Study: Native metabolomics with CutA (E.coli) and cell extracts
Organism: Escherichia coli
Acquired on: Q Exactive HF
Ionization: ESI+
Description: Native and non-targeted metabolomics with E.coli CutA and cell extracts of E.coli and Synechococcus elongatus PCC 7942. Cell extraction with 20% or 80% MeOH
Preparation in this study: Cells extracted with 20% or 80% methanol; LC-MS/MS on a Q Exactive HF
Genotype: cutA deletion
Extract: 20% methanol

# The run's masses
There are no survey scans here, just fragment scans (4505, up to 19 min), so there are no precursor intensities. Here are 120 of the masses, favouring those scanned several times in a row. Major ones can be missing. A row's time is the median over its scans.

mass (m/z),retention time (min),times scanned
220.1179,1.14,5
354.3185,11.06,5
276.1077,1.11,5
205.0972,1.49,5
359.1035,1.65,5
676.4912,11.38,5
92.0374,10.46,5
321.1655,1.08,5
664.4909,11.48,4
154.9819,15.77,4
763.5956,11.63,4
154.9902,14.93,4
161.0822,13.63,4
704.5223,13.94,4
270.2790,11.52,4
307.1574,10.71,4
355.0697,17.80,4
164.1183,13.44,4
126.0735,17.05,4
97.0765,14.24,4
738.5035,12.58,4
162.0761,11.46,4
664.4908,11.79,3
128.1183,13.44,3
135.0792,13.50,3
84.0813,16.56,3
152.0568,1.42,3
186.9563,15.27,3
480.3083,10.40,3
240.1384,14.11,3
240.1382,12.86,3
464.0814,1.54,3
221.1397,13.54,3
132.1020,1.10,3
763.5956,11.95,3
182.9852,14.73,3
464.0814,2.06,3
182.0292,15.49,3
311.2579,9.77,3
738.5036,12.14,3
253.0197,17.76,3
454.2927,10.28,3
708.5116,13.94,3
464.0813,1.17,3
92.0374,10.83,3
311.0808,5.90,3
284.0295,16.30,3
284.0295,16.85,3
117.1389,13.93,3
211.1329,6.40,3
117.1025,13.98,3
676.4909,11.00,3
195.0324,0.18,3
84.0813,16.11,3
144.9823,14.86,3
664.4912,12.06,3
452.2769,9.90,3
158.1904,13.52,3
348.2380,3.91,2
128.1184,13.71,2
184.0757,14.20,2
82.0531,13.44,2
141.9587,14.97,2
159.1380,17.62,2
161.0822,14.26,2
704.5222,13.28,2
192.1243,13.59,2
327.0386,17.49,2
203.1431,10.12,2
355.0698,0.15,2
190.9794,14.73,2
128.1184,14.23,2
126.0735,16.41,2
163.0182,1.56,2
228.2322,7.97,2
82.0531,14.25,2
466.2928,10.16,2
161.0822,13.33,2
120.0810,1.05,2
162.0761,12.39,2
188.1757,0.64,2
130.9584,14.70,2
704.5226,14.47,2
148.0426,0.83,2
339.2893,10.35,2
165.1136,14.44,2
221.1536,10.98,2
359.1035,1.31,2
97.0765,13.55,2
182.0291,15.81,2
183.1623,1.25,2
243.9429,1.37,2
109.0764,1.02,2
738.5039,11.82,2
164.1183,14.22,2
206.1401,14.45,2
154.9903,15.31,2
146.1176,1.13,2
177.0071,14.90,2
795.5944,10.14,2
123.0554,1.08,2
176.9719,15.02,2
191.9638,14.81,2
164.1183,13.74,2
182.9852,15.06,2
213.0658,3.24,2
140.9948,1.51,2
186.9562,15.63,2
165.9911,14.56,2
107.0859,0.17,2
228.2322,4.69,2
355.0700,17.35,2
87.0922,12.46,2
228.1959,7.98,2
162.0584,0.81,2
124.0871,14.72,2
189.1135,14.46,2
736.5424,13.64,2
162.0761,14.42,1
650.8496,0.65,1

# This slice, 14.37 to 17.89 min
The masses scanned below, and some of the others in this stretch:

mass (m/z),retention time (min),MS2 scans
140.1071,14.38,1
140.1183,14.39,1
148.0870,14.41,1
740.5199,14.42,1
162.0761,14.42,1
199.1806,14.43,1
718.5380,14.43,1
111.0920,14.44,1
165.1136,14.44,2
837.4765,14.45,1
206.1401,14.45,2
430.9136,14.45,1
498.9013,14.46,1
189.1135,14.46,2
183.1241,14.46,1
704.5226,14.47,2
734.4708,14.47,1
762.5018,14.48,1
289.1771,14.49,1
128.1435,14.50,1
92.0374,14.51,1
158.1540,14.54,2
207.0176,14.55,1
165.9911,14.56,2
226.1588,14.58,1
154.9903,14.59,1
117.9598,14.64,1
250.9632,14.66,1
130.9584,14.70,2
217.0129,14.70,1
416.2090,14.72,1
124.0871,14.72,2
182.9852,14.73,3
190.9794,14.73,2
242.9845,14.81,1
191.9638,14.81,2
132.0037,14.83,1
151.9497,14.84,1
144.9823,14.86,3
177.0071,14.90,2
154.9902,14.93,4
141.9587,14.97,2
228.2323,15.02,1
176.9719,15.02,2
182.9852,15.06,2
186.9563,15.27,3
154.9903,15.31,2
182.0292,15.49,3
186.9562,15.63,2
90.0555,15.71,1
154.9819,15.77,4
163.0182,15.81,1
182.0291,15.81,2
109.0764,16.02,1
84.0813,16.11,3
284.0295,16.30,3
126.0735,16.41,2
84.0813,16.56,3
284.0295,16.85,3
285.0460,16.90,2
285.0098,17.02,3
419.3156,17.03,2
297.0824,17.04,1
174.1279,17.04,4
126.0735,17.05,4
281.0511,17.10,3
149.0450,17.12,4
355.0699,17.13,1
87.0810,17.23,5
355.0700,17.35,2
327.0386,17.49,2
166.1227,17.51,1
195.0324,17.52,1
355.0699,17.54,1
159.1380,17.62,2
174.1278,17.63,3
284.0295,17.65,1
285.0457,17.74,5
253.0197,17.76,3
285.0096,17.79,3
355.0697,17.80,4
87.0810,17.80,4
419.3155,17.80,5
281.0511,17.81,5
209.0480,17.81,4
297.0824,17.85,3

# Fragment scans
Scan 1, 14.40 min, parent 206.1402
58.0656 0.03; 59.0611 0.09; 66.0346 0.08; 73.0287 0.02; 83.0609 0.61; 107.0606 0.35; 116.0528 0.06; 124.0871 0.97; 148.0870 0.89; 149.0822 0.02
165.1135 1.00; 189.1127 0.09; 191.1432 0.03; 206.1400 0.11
Ion formula C10H16N5+; adduct and structure open. Estimated probability 1.00.
Peak formulas, by exact mass:
- 59.0611 C2H7N2+
- 66.0346 C4H4N+
- 83.0609 C4H7N2+
- 107.0606 C6H7N2+
- 124.0871 C6H10N3+
- 148.0870 C8H10N3+
- 165.1135 C8H13N4+
- 206.1400 precursor

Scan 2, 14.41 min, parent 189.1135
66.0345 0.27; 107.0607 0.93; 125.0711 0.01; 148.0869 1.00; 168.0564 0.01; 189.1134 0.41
Ion formula C10H13N4+; adduct and structure open. Estimated probability 1.00.
Peak formulas, by exact mass:
- 66.0345 C4H4N+
- 107.0607 C6H7N2+
- 148.0869 C8H10N3+
- 189.1134 precursor

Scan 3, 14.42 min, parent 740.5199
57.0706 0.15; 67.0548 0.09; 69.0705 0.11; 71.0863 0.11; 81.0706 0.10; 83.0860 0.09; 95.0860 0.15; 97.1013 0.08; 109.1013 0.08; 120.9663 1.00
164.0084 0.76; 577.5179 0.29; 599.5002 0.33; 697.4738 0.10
Best ion formula, uncertain: C39H76NNaO8P+. Estimated probability 0.88. Class: Glycerophospholipids.
Peak formulas, by exact mass:
- 57.0706 C4H9+
- 67.0548 C5H7+
- 69.0705 C5H9+
- 71.0863 C5H11+
- 81.0706 C6H9+
- 83.0860 C6H11+
- 95.0860 C7H11+
- 97.1013 C7H13+
- 109.1013 C8H13+
- 164.0084 C2H8NNaO4P+
- 577.5179 C35H70NaO4+

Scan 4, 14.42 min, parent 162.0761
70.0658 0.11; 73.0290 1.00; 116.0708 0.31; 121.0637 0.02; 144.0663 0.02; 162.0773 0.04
Ion formula C6H12NO4+; adduct and structure open. Estimated probability 0.99.
Peak formulas, by exact mass:
- 70.0658 C4H8N+
- 73.0290 C3H5O2+
- 116.0708 C5H10NO2+
- 162.0773 precursor

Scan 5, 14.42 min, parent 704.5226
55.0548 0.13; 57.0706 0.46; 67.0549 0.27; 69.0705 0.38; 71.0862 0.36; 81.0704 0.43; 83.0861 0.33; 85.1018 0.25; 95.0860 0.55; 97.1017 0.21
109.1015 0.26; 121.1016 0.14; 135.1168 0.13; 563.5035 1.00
PE 33:1, C38H74NO8P, [M+H]+; phosphatidylethanolamine by its class-specific fragments.
Peak formulas, by exact mass:
- 55.0548 C4H7+
- 57.0706 C4H9+
- 67.0549 C5H7+
- 69.0705 C5H9+
- 71.0862 C5H11+
- 81.0704 C6H9+
- 83.0861 C6H11+
- 85.1018 C6H13+
- 95.0860 C7H11+
- 97.1017 C7H13+
- 109.1015 C8H13+
- 121.1016 C9H13+
- 135.1168 C10H15+
- 563.5035 C36H67O4+

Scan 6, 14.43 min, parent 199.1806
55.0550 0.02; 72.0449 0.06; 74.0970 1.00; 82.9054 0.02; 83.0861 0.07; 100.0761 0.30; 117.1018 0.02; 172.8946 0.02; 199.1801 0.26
Likely formula C11H22N2O ([M+H]+, ion C11H23N2O+). Estimated probability 0.96. Class: Organic carbonic acids and derivatives.
Peak formulas, by exact mass:
- 72.0449 C3H6NO+
- 74.0970 C4H12N+
- 83.0861 C6H11+
- 100.0761 C5H10NO+
- 199.1801 precursor
Possible structures for C11H22N2O [M+H]+ (probability):
- 3-cyclohexyl-1,1-diethylurea, CCN(CC)C(=O)NC1CCCCC1, p=20%
- other, p=80%

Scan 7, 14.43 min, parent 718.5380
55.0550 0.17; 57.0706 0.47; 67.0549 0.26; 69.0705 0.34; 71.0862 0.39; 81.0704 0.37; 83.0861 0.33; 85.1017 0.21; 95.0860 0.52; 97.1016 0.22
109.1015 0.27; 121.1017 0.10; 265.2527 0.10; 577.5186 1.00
Lipid: PE 34:1 (C39H76NO8P, [M+H]+). Only the total of carbons and double bonds is known.
Peak formulas, by exact mass:
- 55.0550 C4H7+
- 57.0706 C4H9+
- 67.0549 C5H7+
- 69.0705 C5H9+
- 71.0862 C5H11+
- 81.0704 C6H9+
- 83.0861 C6H11+
- 85.1017 C6H13+
- 95.0860 C7H11+
- 97.1016 C7H13+
- 109.1015 C8H13+
- 121.1017 C9H13+
- 265.2527 C18H33O+
- 577.5186 C37H69O4+

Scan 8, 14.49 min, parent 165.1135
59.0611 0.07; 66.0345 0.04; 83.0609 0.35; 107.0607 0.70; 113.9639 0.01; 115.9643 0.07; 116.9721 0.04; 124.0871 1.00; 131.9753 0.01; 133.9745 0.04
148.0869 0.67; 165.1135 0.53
Ion formula C8H13N4+; adduct and structure open. Estimated probability 1.00.
Peak formulas, by exact mass:
- 59.0611 C2H7N2+
- 66.0345 C4H4N+
- 83.0609 C4H7N2+
- 107.0607 C6H7N2+
- 124.0871 C6H10N3+
- 148.0869 C8H10N3+
- 165.1135 precursor

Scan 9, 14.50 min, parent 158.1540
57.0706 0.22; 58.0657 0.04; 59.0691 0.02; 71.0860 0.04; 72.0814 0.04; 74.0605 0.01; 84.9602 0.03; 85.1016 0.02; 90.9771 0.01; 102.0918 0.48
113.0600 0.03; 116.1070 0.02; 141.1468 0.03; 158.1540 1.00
Likely formula C9H19NO ([M+H]+, ion C9H20NO+). Estimated probability 0.94.
Peak formulas, by exact mass:
- 57.0706 C4H9+
- 58.0657 C3H8N+
- 71.0860 C5H11+
- 72.0814 C4H10N+
- 85.1016 C6H13+
- 102.0918 C5H12NO+
- 158.1540 precursor

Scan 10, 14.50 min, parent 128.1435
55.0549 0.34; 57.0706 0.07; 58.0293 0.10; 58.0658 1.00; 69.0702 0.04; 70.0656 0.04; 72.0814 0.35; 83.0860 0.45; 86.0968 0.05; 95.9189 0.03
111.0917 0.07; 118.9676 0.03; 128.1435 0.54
Likely formula C8H17N ([M+H]+, ion C8H18N+). Estimated probability 0.91. Class: Organonitrogen compounds.
Peak formulas, by exact mass:
- 55.0549 C4H7+
- 57.0706 C4H9+
- 58.0658 C3H8N+
- 70.0656 C4H8N+
- 72.0814 C4H10N+
- 83.0860 C6H11+
- 86.0968 C5H12N+
- 128.1435 precursor
Possible structures for C8H17N [M+H]+ (probability):
- N-ethylhex-2-en-1-amine, CCCC=CCNCC, p=10%
- N,N,4-trimethylpent-3-en-1-amine, CC(C)=CCCN(C)C, p=8%
- other, p=82%

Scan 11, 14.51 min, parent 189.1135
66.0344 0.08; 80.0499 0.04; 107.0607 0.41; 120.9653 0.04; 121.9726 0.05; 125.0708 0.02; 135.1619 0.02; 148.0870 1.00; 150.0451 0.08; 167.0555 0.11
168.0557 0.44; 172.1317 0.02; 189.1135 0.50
Ion formula C10H13N4+; adduct and structure open. This scan alone may not settle the call. Estimated probability 0.97.
Peak formulas, by exact mass:
- 66.0344 C4H4N+
- 107.0607 C6H7N2+
- 148.0870 C8H10N3+
- 189.1135 precursor

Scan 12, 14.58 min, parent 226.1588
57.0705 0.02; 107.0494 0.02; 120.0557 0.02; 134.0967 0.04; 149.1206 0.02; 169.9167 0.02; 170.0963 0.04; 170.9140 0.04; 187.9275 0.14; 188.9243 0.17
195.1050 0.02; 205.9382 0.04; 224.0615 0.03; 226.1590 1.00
Best ion formula, uncertain: C16H20N+. This spectrum alone may not be enough to confirm it.

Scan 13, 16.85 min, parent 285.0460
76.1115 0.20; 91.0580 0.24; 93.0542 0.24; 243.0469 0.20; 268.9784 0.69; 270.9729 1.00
Reads as inorganic or metal-containing ion. Estimated probability 0.80.

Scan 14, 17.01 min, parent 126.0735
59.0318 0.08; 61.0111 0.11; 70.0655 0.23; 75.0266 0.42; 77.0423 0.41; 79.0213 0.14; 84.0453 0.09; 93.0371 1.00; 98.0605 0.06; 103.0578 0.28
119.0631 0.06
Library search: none. Formula: undetermined.

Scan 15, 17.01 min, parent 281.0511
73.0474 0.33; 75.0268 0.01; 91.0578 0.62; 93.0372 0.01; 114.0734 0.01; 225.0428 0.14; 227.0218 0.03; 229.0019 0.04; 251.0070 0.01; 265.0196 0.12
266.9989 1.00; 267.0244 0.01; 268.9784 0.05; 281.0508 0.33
Reads as siloxane background ion. Estimated probability 0.95.

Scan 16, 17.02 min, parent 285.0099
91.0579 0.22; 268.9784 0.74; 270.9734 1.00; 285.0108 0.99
Reads as inorganic or metal-containing ion. Estimated probability 0.80.

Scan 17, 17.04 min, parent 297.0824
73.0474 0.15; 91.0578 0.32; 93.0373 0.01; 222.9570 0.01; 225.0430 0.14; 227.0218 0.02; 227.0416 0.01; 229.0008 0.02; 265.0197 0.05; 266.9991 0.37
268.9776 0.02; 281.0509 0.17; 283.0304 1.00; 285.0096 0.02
Likely iron adduct ion: FeC10H25O4S+. Estimated probability 0.68.

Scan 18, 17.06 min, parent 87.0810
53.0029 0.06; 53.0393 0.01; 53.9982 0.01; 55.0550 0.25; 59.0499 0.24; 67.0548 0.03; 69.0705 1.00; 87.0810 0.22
Likely formula C5H10O ([M+H]+, ion C5H11O+). Estimated probability 0.88.
Peak formulas, by exact mass:
- 55.0550 C4H7+
- 59.0499 C3H7O+
- 69.0705 C5H9+
- 87.0810 precursor
Possible structures for C5H10O [M+H]+ (probability):
- Pentanal, CCCCC=O, p=20%
- Cyclopentanol, OC1CCCC1, p=6%
- 1-Penten-3-ol, C=CC(O)CC, p=5%
- Tetrahydropyran, C1CCOCC1, p=5%
- other, p=64%

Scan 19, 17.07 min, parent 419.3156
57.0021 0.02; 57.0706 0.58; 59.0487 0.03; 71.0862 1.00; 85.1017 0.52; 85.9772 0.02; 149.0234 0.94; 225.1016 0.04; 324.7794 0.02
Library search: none. Formula: undetermined. Fragments with one fitting formula: 85.1017 C6H13+, 71.0862 C5H11+.

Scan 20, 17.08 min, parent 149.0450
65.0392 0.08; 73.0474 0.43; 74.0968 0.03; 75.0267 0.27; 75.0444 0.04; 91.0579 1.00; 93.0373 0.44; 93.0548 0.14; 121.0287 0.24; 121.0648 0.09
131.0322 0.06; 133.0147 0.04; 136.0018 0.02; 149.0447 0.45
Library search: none. Formula: undetermined. Fragments with one fitting formula: 93.0548 C3H9O3+.

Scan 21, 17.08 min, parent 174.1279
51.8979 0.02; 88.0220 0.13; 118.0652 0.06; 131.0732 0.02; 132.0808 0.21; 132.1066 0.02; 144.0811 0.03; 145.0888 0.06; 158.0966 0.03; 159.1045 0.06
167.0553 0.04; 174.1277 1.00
Likely 2,2,4-Trimethyl-1,2-dihydroquinoline, CC1=CC(C)(C)Nc2ccccc21 (C12H15N, [M+H]+). Estimated probability 0.83.
Peak formulas, by exact mass:
- 118.0652 C8H8N+
- 132.0808 C9H10N+
- 144.0811 C10H10N+
- 145.0888 C10H11N+•
- 158.0966 C11H12N+
- 159.1045 C11H13N+•
- 174.1277 precursor
Possible structures for C12H15N [M+H]+ (probability):
- 2,2,4-Trimethyl-1,2-dihydroquinoline, CC1=CC(C)(C)Nc2ccccc21, p=83%
- other, p=17%

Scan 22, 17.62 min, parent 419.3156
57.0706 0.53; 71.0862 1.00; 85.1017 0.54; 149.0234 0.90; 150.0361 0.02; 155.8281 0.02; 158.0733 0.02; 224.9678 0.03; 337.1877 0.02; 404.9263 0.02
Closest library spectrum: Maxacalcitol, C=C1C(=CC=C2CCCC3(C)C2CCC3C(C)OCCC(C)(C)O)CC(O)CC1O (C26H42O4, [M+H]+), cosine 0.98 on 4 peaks; too weak to name it. Tentative formulas, best first: C26H43O4+ 0.81. The first would be C26H42O4 as [M+H]+. Assuming C26H43O4+: fragment formulas: 149.0234 C8H5O3+, 85.1017 C6H13+, 71.0862 C5H11+, 57.0706 C4H9+.

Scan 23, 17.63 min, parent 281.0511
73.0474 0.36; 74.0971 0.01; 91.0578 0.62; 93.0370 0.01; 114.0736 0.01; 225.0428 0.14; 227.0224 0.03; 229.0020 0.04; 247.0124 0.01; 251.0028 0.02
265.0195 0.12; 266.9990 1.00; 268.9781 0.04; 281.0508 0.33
Reads as siloxane background ion. Estimated probability 0.95.

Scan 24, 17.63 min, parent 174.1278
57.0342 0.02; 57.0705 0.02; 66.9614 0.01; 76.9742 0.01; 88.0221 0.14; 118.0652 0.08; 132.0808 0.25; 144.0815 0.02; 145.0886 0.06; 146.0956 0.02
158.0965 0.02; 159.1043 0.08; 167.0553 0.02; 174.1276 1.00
Likely 2,2,4-Trimethyl-1,2-dihydroquinoline, CC1=CC(C)(C)Nc2ccccc21 (C12H15N, [M+H]+). Estimated probability 0.82.
Peak formulas, by exact mass:
- 57.0705 C4H9+
- 118.0652 C8H8N+
- 132.0808 C9H10N+
- 144.0815 C10H10N+
- 145.0886 C10H11N+•
- 158.0965 C11H12N+
- 159.1043 C11H13N+•
- 174.1276 precursor
Possible structures for C12H15N [M+H]+ (probability):
- 2,2,4-Trimethyl-1,2-dihydroquinoline, CC1=CC(C)(C)Nc2ccccc21, p=82%
- other, p=18%

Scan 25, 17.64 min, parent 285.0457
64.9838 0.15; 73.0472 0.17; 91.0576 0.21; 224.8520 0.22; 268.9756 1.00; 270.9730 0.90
Reads as inorganic or metal-containing ion. Estimated probability 0.80.

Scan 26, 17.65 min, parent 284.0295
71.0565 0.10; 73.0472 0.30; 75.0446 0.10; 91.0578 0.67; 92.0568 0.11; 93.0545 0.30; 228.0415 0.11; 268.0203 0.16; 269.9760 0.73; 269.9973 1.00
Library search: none. Formula: undetermined. Fragments with one fitting formula: 93.0545 C3H9O3+, 75.0446 C3H7O2+.

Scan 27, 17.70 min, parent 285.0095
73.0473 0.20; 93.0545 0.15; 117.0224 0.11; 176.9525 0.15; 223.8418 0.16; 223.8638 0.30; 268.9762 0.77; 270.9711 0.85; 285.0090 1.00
Reads as inorganic or metal-containing ion. Estimated probability 0.80.

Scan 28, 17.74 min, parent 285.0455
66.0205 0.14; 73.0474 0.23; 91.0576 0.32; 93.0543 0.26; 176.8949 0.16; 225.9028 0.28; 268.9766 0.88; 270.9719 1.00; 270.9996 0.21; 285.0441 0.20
Reads as inorganic or metal-containing ion. Estimated probability 0.80.

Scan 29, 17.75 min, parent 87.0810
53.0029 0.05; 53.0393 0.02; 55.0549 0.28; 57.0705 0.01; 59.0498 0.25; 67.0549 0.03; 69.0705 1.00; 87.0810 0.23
Likely formula C5H10O ([M+H]+, ion C5H11O+). Estimated probability 0.88.
Peak formulas, by exact mass:
- 55.0549 C4H7+
- 59.0498 C3H7O+
- 69.0705 C5H9+
- 87.0810 precursor
Possible structures for C5H10O [M+H]+ (probability):
- Pentanal, CCCCC=O, p=20%
- Cyclopentanol, OC1CCCC1, p=6%
- 1-Penten-3-ol, C=CC(O)CC, p=5%
- Tetrahydropyran, C1CCOCC1, p=5%
- other, p=64%

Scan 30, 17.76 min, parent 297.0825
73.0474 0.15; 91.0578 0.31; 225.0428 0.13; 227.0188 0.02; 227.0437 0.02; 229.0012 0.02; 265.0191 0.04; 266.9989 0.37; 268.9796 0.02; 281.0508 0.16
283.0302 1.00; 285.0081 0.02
Likely iron adduct ion: FeC10H25O4S+. Estimated probability 0.68.

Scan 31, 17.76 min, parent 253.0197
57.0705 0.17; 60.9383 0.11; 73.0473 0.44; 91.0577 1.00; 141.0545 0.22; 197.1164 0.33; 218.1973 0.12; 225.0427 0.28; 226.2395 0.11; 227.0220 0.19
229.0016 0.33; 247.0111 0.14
Likely iron adduct ion: FeC7H17O4S+. Estimated probability 0.92.

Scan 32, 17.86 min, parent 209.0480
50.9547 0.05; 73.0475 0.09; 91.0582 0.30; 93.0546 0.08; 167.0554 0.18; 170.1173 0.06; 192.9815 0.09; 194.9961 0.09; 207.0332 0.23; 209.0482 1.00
Reads as siloxane background ion. Estimated probability 0.95.

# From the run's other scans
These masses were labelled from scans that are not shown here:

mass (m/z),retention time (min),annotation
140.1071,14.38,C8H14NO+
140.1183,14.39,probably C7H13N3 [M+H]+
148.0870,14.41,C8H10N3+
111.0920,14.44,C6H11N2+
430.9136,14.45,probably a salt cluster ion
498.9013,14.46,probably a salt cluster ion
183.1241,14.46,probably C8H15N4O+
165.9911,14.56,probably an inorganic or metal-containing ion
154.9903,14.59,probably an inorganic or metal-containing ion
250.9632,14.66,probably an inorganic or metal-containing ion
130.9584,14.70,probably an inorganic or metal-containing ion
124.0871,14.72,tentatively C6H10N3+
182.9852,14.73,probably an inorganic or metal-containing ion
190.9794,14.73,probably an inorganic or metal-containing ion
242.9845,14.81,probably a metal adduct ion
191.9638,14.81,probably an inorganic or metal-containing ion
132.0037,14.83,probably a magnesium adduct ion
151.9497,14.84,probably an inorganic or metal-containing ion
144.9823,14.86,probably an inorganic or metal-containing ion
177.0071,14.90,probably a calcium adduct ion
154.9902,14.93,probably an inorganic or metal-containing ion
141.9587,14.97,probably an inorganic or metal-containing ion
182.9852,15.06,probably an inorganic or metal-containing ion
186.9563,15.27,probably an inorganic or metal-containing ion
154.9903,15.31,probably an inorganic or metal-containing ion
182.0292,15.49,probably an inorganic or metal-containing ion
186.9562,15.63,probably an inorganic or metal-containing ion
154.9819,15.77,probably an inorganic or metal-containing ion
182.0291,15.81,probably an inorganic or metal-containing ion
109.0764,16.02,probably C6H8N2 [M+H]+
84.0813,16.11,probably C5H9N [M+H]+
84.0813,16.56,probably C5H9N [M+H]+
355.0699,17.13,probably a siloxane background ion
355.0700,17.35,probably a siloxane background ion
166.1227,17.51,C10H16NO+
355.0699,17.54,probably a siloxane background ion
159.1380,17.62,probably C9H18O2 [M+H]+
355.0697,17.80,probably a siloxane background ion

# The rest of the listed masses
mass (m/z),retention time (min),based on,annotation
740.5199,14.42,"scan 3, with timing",probably [M+Na]+ of the molecule that gives 718.5380 (PE 34:1)
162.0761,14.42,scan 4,C6H12NO4+
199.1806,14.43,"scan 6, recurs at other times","probably C11H22N2O [M+H]+ (perhaps background, or a peak's tail)"
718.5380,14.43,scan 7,"PE 34:1, C39H76NO8P [M+H]+"
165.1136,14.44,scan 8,C8H13N4+
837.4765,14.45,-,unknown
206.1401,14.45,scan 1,C10H16N5+
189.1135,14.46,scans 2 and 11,C10H13N4+
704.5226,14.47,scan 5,"PE 33:1, C38H74NO8P [M+H]+"
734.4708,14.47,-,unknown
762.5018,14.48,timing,probably [M+2Na-H]+ of the molecule that gives 718.5380 (PE 34:1)
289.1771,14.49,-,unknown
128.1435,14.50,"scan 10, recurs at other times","probably C8H17N [M+H]+ (perhaps background, or a peak's tail)"
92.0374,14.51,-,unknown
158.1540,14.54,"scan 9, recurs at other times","probably C9H19NO [M+H]+ (perhaps background, or a peak's tail)"
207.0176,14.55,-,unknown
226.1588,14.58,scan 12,tentatively C16H20N+
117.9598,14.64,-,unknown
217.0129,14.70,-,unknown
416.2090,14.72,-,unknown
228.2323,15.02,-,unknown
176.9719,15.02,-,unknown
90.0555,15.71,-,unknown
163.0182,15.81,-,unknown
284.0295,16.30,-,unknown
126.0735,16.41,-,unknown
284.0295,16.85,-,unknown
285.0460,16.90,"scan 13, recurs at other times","probably an inorganic or metal-containing ion (perhaps background, or a peak's tail)"
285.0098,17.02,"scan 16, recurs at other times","probably an inorganic or metal-containing ion (perhaps background, or a peak's tail)"
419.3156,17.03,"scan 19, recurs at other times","unknown (perhaps background, or a peak's tail)"
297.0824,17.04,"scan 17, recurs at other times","probably an iron adduct ion (perhaps background, or a peak's tail)"
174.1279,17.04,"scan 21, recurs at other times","likely 2,2,4-Trimethyl-1,2-dihydroquinoline, C12H15N [M+H]+, usually a lab contaminant (perhaps background, or a peak's tail)"
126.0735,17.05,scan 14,unknown
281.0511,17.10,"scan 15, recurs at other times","probably a siloxane background ion (perhaps background, or a peak's tail)"
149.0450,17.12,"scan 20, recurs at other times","unknown (perhaps background, or a peak's tail)"
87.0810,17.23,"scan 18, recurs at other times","probably C5H10O [M+H]+ (perhaps background, or a peak's tail)"
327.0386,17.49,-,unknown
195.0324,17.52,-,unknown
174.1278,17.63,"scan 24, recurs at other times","likely 2,2,4-Trimethyl-1,2-dihydroquinoline, C12H15N [M+H]+, usually a lab contaminant (perhaps background, or a peak's tail)"
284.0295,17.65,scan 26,unknown
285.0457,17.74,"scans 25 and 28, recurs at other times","probably an inorganic or metal-containing ion (perhaps background, or a peak's tail)"
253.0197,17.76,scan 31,probably an iron adduct ion
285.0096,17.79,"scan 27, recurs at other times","probably an inorganic or metal-containing ion (perhaps background, or a peak's tail)"
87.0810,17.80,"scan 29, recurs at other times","probably C5H10O [M+H]+ (perhaps background, or a peak's tail)"
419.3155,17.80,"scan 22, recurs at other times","unknown (perhaps background, or a peak's tail)"
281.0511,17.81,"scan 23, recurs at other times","probably a siloxane background ion (perhaps background, or a peak's tail)"
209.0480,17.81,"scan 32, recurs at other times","probably a siloxane background ion (perhaps background, or a peak's tail)"
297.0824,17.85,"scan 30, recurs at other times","probably an iron adduct ion (perhaps background, or a peak's tail)"

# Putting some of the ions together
- At 14.43 min, 3 masses probably come from one molecule, PE 34:1 (C39H76NO8P): 718.5380 [M+H]+, 740.5199 [M+Na]+ and 762.5018 [M+2Na-H]+.